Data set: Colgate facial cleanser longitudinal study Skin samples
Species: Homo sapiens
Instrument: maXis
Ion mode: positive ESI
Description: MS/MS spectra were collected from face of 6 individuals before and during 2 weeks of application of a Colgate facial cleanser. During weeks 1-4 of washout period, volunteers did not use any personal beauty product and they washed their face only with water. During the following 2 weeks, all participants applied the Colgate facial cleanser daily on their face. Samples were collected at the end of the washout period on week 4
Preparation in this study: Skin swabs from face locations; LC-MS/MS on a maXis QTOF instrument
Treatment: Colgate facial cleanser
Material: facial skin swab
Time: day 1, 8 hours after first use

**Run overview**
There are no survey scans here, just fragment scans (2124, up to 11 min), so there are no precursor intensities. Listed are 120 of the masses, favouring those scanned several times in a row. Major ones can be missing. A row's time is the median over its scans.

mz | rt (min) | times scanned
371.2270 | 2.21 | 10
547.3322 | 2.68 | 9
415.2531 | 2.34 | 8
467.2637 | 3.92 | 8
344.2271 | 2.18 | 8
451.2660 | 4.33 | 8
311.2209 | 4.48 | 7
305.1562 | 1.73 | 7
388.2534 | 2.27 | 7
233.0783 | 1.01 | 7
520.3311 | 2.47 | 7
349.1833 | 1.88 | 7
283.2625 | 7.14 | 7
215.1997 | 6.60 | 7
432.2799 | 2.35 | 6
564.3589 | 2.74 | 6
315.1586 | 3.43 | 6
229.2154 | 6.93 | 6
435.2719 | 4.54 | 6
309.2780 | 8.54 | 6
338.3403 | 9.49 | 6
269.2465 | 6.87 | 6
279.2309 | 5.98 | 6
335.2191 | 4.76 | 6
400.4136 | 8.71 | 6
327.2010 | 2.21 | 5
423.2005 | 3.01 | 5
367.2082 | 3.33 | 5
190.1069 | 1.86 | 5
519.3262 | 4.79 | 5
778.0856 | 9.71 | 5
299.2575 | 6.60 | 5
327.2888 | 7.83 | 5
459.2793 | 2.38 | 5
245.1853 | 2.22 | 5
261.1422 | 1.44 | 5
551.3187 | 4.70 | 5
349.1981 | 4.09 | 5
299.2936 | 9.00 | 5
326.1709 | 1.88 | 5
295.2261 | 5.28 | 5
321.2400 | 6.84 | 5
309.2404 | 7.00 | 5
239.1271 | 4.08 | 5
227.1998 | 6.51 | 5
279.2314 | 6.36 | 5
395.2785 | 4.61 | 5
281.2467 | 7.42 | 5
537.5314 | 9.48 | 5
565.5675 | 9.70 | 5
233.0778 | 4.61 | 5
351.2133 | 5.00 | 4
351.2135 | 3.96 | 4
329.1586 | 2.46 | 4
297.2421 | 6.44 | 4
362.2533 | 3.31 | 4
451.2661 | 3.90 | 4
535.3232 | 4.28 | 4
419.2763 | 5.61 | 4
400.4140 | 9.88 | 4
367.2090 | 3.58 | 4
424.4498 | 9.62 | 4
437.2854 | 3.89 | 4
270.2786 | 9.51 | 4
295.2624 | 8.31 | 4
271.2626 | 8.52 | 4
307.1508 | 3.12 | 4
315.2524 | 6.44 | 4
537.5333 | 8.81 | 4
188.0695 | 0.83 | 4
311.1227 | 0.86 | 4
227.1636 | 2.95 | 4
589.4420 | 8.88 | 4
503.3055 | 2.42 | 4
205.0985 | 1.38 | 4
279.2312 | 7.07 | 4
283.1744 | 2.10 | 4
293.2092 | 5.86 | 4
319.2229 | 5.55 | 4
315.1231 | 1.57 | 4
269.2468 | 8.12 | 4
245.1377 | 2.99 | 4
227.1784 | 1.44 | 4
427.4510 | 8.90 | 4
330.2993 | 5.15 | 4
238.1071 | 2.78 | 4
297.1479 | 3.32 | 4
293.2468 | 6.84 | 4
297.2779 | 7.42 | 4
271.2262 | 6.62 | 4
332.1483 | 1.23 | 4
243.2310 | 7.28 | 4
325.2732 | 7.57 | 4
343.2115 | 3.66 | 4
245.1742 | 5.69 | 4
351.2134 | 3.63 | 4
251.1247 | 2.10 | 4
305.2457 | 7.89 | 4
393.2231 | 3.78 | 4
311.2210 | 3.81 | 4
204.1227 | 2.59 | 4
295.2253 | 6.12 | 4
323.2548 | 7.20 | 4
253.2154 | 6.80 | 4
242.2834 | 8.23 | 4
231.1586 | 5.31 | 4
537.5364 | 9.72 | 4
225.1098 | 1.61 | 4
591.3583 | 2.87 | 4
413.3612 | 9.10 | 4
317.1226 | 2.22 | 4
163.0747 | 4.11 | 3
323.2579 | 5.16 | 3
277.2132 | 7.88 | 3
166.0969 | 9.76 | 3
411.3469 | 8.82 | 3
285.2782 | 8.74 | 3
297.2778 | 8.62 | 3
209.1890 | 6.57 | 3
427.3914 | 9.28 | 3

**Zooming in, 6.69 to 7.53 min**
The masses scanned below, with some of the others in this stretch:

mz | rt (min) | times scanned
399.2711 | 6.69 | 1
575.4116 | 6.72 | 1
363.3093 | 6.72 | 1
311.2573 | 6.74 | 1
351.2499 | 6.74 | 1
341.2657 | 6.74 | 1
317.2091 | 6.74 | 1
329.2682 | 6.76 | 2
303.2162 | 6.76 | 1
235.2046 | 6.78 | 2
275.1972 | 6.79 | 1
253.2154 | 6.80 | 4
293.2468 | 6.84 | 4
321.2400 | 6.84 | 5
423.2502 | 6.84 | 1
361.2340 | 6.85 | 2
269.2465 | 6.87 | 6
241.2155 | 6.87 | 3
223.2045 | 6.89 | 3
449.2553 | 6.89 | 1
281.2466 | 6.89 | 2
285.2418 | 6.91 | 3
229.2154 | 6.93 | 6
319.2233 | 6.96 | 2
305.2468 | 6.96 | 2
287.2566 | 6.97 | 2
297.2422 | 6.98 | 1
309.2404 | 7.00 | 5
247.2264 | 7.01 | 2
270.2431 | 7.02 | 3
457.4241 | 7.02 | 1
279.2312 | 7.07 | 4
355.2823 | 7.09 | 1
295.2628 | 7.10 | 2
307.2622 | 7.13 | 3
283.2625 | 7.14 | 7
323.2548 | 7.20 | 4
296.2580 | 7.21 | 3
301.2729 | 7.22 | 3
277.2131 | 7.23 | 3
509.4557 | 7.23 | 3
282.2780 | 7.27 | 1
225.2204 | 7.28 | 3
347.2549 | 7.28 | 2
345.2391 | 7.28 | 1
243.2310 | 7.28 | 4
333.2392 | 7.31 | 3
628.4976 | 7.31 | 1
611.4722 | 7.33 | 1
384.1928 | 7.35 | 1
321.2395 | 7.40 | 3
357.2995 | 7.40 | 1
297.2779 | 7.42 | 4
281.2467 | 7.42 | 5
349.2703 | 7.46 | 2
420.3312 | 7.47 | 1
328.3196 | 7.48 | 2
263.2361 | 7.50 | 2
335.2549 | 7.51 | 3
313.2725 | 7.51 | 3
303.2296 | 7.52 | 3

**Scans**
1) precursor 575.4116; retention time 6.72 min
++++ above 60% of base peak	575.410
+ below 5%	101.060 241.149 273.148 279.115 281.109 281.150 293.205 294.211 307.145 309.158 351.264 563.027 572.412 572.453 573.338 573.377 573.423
Best ion formula, uncertain: C29H60NaO9+. This ion alone may not settle the call.

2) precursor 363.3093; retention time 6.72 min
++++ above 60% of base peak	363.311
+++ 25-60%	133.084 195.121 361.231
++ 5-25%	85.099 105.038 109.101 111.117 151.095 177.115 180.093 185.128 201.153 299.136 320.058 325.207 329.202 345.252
[M+H]+ of C20H42O5; a weak lead is 3,6,9,12-Tetraoxatetracosan-1-ol, CCCCCCCCCCCCOCCOCCOCCOCCO or something close to it.

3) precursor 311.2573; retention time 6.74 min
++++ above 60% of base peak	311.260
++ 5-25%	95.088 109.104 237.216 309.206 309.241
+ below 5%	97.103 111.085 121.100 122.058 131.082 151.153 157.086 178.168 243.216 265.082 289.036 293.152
Best ion formula, uncertain: C19H35O3+.

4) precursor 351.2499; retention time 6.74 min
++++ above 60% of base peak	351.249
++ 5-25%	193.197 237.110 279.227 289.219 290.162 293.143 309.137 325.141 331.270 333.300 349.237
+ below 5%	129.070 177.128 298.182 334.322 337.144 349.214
Composition C19H36NaO4+; not identified further. This ion alone may not settle the call.

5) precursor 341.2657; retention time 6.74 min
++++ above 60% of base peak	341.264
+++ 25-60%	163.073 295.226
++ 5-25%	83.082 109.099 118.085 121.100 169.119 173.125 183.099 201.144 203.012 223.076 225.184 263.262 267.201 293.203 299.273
Best ion formula, uncertain: C20H37O4+. This scan alone may not settle the call.

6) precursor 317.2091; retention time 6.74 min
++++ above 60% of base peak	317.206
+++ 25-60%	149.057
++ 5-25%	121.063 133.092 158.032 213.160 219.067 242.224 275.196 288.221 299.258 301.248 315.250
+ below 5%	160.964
Best ion formula, uncertain: C18H30NaO3+. This ion alone may not settle the call.
Peak formulas, by exact mass:
  121.063: C8H9O+
  149.057: C7H10NaO2+
  275.196: C16H28NaO2+ loss of C2H2O
  317.206: C18H30NaO3+ precursor

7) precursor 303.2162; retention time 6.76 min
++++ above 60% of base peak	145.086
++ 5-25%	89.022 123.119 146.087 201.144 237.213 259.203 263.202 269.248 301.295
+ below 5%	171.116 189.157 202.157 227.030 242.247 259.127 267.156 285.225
Best ion formula, uncertain: C16H31O5+. This scan alone may not settle the call.
Peak formulas, by exact mass:
  89.022: C3H5O3+
  145.086: C7H13O3+

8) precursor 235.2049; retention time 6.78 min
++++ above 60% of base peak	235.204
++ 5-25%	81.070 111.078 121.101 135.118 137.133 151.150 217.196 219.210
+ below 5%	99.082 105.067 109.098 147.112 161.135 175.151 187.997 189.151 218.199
Composition C16H27O+; not identified further.

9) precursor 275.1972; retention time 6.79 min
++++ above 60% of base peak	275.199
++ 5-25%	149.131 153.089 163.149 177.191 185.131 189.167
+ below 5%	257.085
Best ion formula, uncertain: C16H28NaO2+.
Peak formulas, by exact mass:
  149.131: C11H17+
  153.089: C7H14NaO2+
  163.149: C12H19+
  275.199: C16H28NaO2+ precursor
Ranked candidates for C16H28O2 [M+Na]+:
  0.26 CC1(C)CCCC2(C)C1CCC1(C)OC(O)CC12
  0.74 none of these

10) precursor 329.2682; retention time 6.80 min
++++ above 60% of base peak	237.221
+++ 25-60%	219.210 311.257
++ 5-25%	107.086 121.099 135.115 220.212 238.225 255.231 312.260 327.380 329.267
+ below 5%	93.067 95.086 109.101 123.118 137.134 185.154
Probably MG 16:1, C19H36O4, as [M+H]+.
Peak formulas, by exact mass:
  95.086: C7H11+
  107.086: C8H11+
  109.101: C8H13+
  123.118: C9H15+
  135.115: C10H15+
  219.210: C16H27+
  237.221: C16H29O+ loss of C3H8O3
  255.231: C16H31O2+ loss of C3H6O2
  311.257: C19H35O3+ loss of H2O
  329.267: C19H37O4+ precursor

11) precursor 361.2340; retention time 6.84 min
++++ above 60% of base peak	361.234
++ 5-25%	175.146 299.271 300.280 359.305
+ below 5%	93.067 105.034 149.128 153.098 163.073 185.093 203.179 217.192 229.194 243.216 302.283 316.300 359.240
Best ion formula, uncertain: C20H34NaO4+. This spectrum alone may not be enough to confirm it.

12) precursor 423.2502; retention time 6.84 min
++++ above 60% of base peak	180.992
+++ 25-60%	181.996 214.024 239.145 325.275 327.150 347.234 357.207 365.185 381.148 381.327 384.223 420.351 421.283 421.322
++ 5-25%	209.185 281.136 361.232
Best ion formula, uncertain: C20H40O7P+. This scan alone may not settle the call.

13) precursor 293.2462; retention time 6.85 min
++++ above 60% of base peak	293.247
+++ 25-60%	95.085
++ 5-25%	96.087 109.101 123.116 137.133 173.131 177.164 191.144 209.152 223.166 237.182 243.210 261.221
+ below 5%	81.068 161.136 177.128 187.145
Tentatively the lipid FA 18:3 methyl ester (C19H32O2, [M+H]+).
Peak formulas, by exact mass:
  95.085: C7H11+
  109.101: C8H13+
  123.116: C9H15+
  137.133: C10H17+
  177.164: C13H21+
  191.144: C13H19O+
  209.152: C13H21O2+ loss of C6H12
  243.210: C18H27+
  261.221: C18H29O+ loss of CH4O
  293.247: C19H33O2+ precursor

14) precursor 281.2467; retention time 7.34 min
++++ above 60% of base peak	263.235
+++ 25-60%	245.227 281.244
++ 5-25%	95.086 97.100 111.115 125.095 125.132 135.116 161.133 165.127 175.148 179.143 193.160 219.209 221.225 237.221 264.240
Likely formula C18H32O2 ([M+H]+, ion C18H33O2+). Class: Fatty Acyls.
Peak formulas, by exact mass:
  95.086: C7H11+
  97.100: C7H13+
  111.115: C8H15+
  125.095: C8H13O+
  125.132: C9H17+
  135.116: C10H15+
  165.127: C11H17O+
  179.143: C12H19O+
  219.209: C16H27+ loss of C2H6O2
  221.225: C16H29+ loss of C2H4O2
  237.221: C16H29O+ loss of C2H4O
  245.227: C18H29+ loss of 2 H2O
  263.235: C18H31O+ loss of H2O
  281.244: C18H33O2+ precursor

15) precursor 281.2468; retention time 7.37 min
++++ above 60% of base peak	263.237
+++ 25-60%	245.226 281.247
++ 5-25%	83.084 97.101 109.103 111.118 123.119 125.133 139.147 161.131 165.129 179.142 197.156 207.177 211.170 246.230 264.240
Likely formula C18H32O2 ([M+H]+, ion C18H33O2+). Class: Fatty Acyls.
Peak formulas, by exact mass:
  97.101: C7H13+
  125.133: C9H17+
  139.147: C10H19+
  179.142: C12H19O+
  211.170: C13H23O2+ loss of C5H10
  245.226: C18H29+ loss of 2 H2O
  263.237: C18H31O+ loss of H2O
  281.247: C18H33O2+ precursor

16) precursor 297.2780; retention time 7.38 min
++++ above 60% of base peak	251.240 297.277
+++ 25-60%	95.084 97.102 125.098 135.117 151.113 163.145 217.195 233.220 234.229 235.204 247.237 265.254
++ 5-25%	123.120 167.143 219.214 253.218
Composition C19H37O2+; not identified further. Some main peaks are unassigned, so the spectrum may be mixed.

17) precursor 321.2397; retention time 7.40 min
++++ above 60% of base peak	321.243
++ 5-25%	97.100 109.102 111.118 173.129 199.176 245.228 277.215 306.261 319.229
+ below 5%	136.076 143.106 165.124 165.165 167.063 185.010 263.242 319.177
Best ion formula, uncertain: C20H33O3+. This scan alone may not settle the call.

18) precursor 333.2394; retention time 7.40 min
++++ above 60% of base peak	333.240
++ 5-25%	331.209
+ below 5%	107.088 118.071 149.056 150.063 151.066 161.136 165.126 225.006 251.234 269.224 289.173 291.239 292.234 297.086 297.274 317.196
Best ion formula, uncertain: C19H34NaO3+. This ion alone may not settle the call.

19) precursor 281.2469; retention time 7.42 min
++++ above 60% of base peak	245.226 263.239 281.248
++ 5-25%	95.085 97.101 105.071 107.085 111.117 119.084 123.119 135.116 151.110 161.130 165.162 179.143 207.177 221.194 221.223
Composition C18H33O2+; not identified further.
Peak formulas, by exact mass:
  95.085: C7H11+
  97.101: C7H13+
  107.085: C8H11+
  111.117: C8H15+
  119.084: C9H11+
  135.116: C10H15+
  165.162: C12H21+
  179.143: C12H19O+
  245.226: C18H29+ loss of 2 H2O
  281.248: C18H33O2+ precursor

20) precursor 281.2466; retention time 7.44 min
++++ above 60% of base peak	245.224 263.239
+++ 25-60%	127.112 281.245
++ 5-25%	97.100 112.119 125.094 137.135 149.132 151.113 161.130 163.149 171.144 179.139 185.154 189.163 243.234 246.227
Composition C18H33O2+; not identified further.

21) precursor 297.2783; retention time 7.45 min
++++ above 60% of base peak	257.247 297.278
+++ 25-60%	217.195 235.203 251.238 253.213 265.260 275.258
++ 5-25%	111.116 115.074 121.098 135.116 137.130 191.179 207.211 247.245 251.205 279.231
Composition C19H37O2+; not identified further.

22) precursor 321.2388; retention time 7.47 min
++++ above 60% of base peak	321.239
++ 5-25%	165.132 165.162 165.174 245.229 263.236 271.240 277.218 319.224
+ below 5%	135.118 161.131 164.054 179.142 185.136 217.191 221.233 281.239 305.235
Best ion formula, uncertain: C18H34NaO3+. This scan alone may not settle the call.

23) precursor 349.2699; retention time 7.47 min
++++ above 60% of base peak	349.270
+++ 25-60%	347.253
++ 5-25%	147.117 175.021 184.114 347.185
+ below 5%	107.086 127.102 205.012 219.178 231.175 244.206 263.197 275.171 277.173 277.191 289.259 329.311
Best ion formula, uncertain: C20H38NaO3+. This ion alone may not settle the call.

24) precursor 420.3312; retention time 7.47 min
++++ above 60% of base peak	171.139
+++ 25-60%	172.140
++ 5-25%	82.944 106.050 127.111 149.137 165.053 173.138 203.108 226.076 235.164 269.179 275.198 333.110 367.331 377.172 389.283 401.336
Best ion formula, uncertain: C22H46NO6+.

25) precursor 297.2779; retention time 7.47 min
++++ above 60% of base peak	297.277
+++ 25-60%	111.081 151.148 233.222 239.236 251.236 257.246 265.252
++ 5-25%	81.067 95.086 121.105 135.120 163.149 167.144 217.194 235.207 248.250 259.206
Best ion formula, uncertain: C19H37O2+.
Peak formulas, by exact mass:
  95.086: C7H11+
  111.081: C7H11O+
  151.148: C11H19+
  163.149: C12H19+
  167.144: C11H19O+
  217.194: C16H25+
  235.207: C16H27O+
  239.236: C16H31O+ loss of C3H6O
  251.236: C17H31O+ loss of C2H6O
  257.246: C16H33O2+ loss of C3H4
  265.252: C18H33O+ loss of CH4O
  297.277: C19H37O2+ precursor

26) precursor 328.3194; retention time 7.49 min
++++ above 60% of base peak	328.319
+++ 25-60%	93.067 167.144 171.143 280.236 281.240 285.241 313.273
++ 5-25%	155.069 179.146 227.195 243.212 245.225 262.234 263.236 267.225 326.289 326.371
Best ion formula, uncertain: C20H42NO2+. Some main peaks are unassigned, so the spectrum may be mixed.

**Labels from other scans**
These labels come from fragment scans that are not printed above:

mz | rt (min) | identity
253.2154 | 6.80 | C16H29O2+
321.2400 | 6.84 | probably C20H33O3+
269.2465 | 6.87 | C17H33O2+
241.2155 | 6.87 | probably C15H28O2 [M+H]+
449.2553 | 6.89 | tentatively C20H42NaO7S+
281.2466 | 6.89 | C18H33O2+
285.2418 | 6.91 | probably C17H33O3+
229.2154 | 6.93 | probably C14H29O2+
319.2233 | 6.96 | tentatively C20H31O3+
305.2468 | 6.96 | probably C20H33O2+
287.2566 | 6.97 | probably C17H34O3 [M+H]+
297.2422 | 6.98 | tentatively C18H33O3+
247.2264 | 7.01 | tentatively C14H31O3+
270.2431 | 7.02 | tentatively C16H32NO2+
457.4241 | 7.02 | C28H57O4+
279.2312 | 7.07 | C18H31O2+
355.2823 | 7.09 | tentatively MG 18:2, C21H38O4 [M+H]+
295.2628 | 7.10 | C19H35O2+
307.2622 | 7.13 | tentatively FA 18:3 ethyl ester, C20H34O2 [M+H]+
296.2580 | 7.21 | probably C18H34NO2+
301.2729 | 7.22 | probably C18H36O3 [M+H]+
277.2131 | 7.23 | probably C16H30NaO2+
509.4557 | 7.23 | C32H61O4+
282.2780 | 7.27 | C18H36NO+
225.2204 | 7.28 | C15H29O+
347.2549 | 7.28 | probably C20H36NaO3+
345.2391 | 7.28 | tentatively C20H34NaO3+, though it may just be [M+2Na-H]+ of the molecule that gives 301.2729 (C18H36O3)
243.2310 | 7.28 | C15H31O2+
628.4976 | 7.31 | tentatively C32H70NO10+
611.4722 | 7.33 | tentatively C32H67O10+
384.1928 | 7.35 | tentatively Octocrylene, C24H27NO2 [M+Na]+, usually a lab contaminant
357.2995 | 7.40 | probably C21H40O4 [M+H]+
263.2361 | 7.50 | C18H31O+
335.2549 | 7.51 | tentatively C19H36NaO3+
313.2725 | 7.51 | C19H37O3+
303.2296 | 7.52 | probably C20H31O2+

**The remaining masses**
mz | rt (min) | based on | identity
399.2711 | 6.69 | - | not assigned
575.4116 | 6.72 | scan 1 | tentatively C29H60NaO9+
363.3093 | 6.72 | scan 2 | tentatively 3,6,9,12-Tetraoxatetracosan-1-ol or an isomer, C20H42O5 [M+H]+, usually a lab contaminant
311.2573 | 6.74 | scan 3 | tentatively C19H35O3+
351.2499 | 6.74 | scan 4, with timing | probably [M+Na]+ of the molecule that gives 329.2682 (likely MG 16:1)
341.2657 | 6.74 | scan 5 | tentatively C20H37O4+
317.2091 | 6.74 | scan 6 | tentatively C18H30NaO3+
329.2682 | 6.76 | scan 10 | likely MG 16:1, C19H36O4 [M+H]+
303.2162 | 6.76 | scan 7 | tentatively C16H31O5+
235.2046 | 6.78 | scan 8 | probably C16H27O+
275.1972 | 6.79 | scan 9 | tentatively C16H28NaO2+
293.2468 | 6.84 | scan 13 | tentatively FA 18:3 methyl ester, C19H32O2 [M+H]+
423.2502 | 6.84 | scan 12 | tentatively C20H40O7P+
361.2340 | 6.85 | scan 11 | tentatively C20H34NaO4+
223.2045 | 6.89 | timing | probably [M+H-H2O]+ of the molecule that gives 241.2155 (C15H28O2)
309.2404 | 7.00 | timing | probably [M+Na]+ of the molecule that gives 287.2566 (C17H34O3)
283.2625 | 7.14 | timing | probably [M+H-H2O]+ of the molecule that gives 301.2729 (C18H36O3)
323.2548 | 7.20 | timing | probably [M+Na]+ of the molecule that gives 301.2729 (C18H36O3)
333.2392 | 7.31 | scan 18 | tentatively C19H34NaO3+
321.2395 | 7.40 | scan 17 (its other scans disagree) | tentatively C20H33O3+
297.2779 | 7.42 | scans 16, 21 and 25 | probably C19H37O2+ (the spectrum may be mixed)
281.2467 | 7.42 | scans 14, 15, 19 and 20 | probably C18H32O2 [M+H]+
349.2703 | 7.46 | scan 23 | tentatively C20H38NaO3+
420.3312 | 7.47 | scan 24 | tentatively C22H46NO6+
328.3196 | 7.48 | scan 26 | tentatively C20H42NO2+ (the spectrum may be mixed)

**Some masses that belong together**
- At 6.76 min, 2 masses probably come from one molecule, likely MG 16:1 (C19H36O4): 329.2682 [M+H]+ and 351.2499 [M+Na]+.
- At 6.87 min, 2 masses probably come from one molecule, C15H28O2: 241.2155 [M+H]+ and 223.2045 [M+H-H2O]+.
- At 6.97 min, 2 masses probably come from one molecule, C17H34O3: 287.2566 [M+H]+ and 309.2404 [M+Na]+.
- At 7.22 min, 3 masses probably come from one molecule, C18H36O3: 301.2729 [M+H]+, 323.2548 [M+Na]+ and 283.2625 [M+H-H2O]+.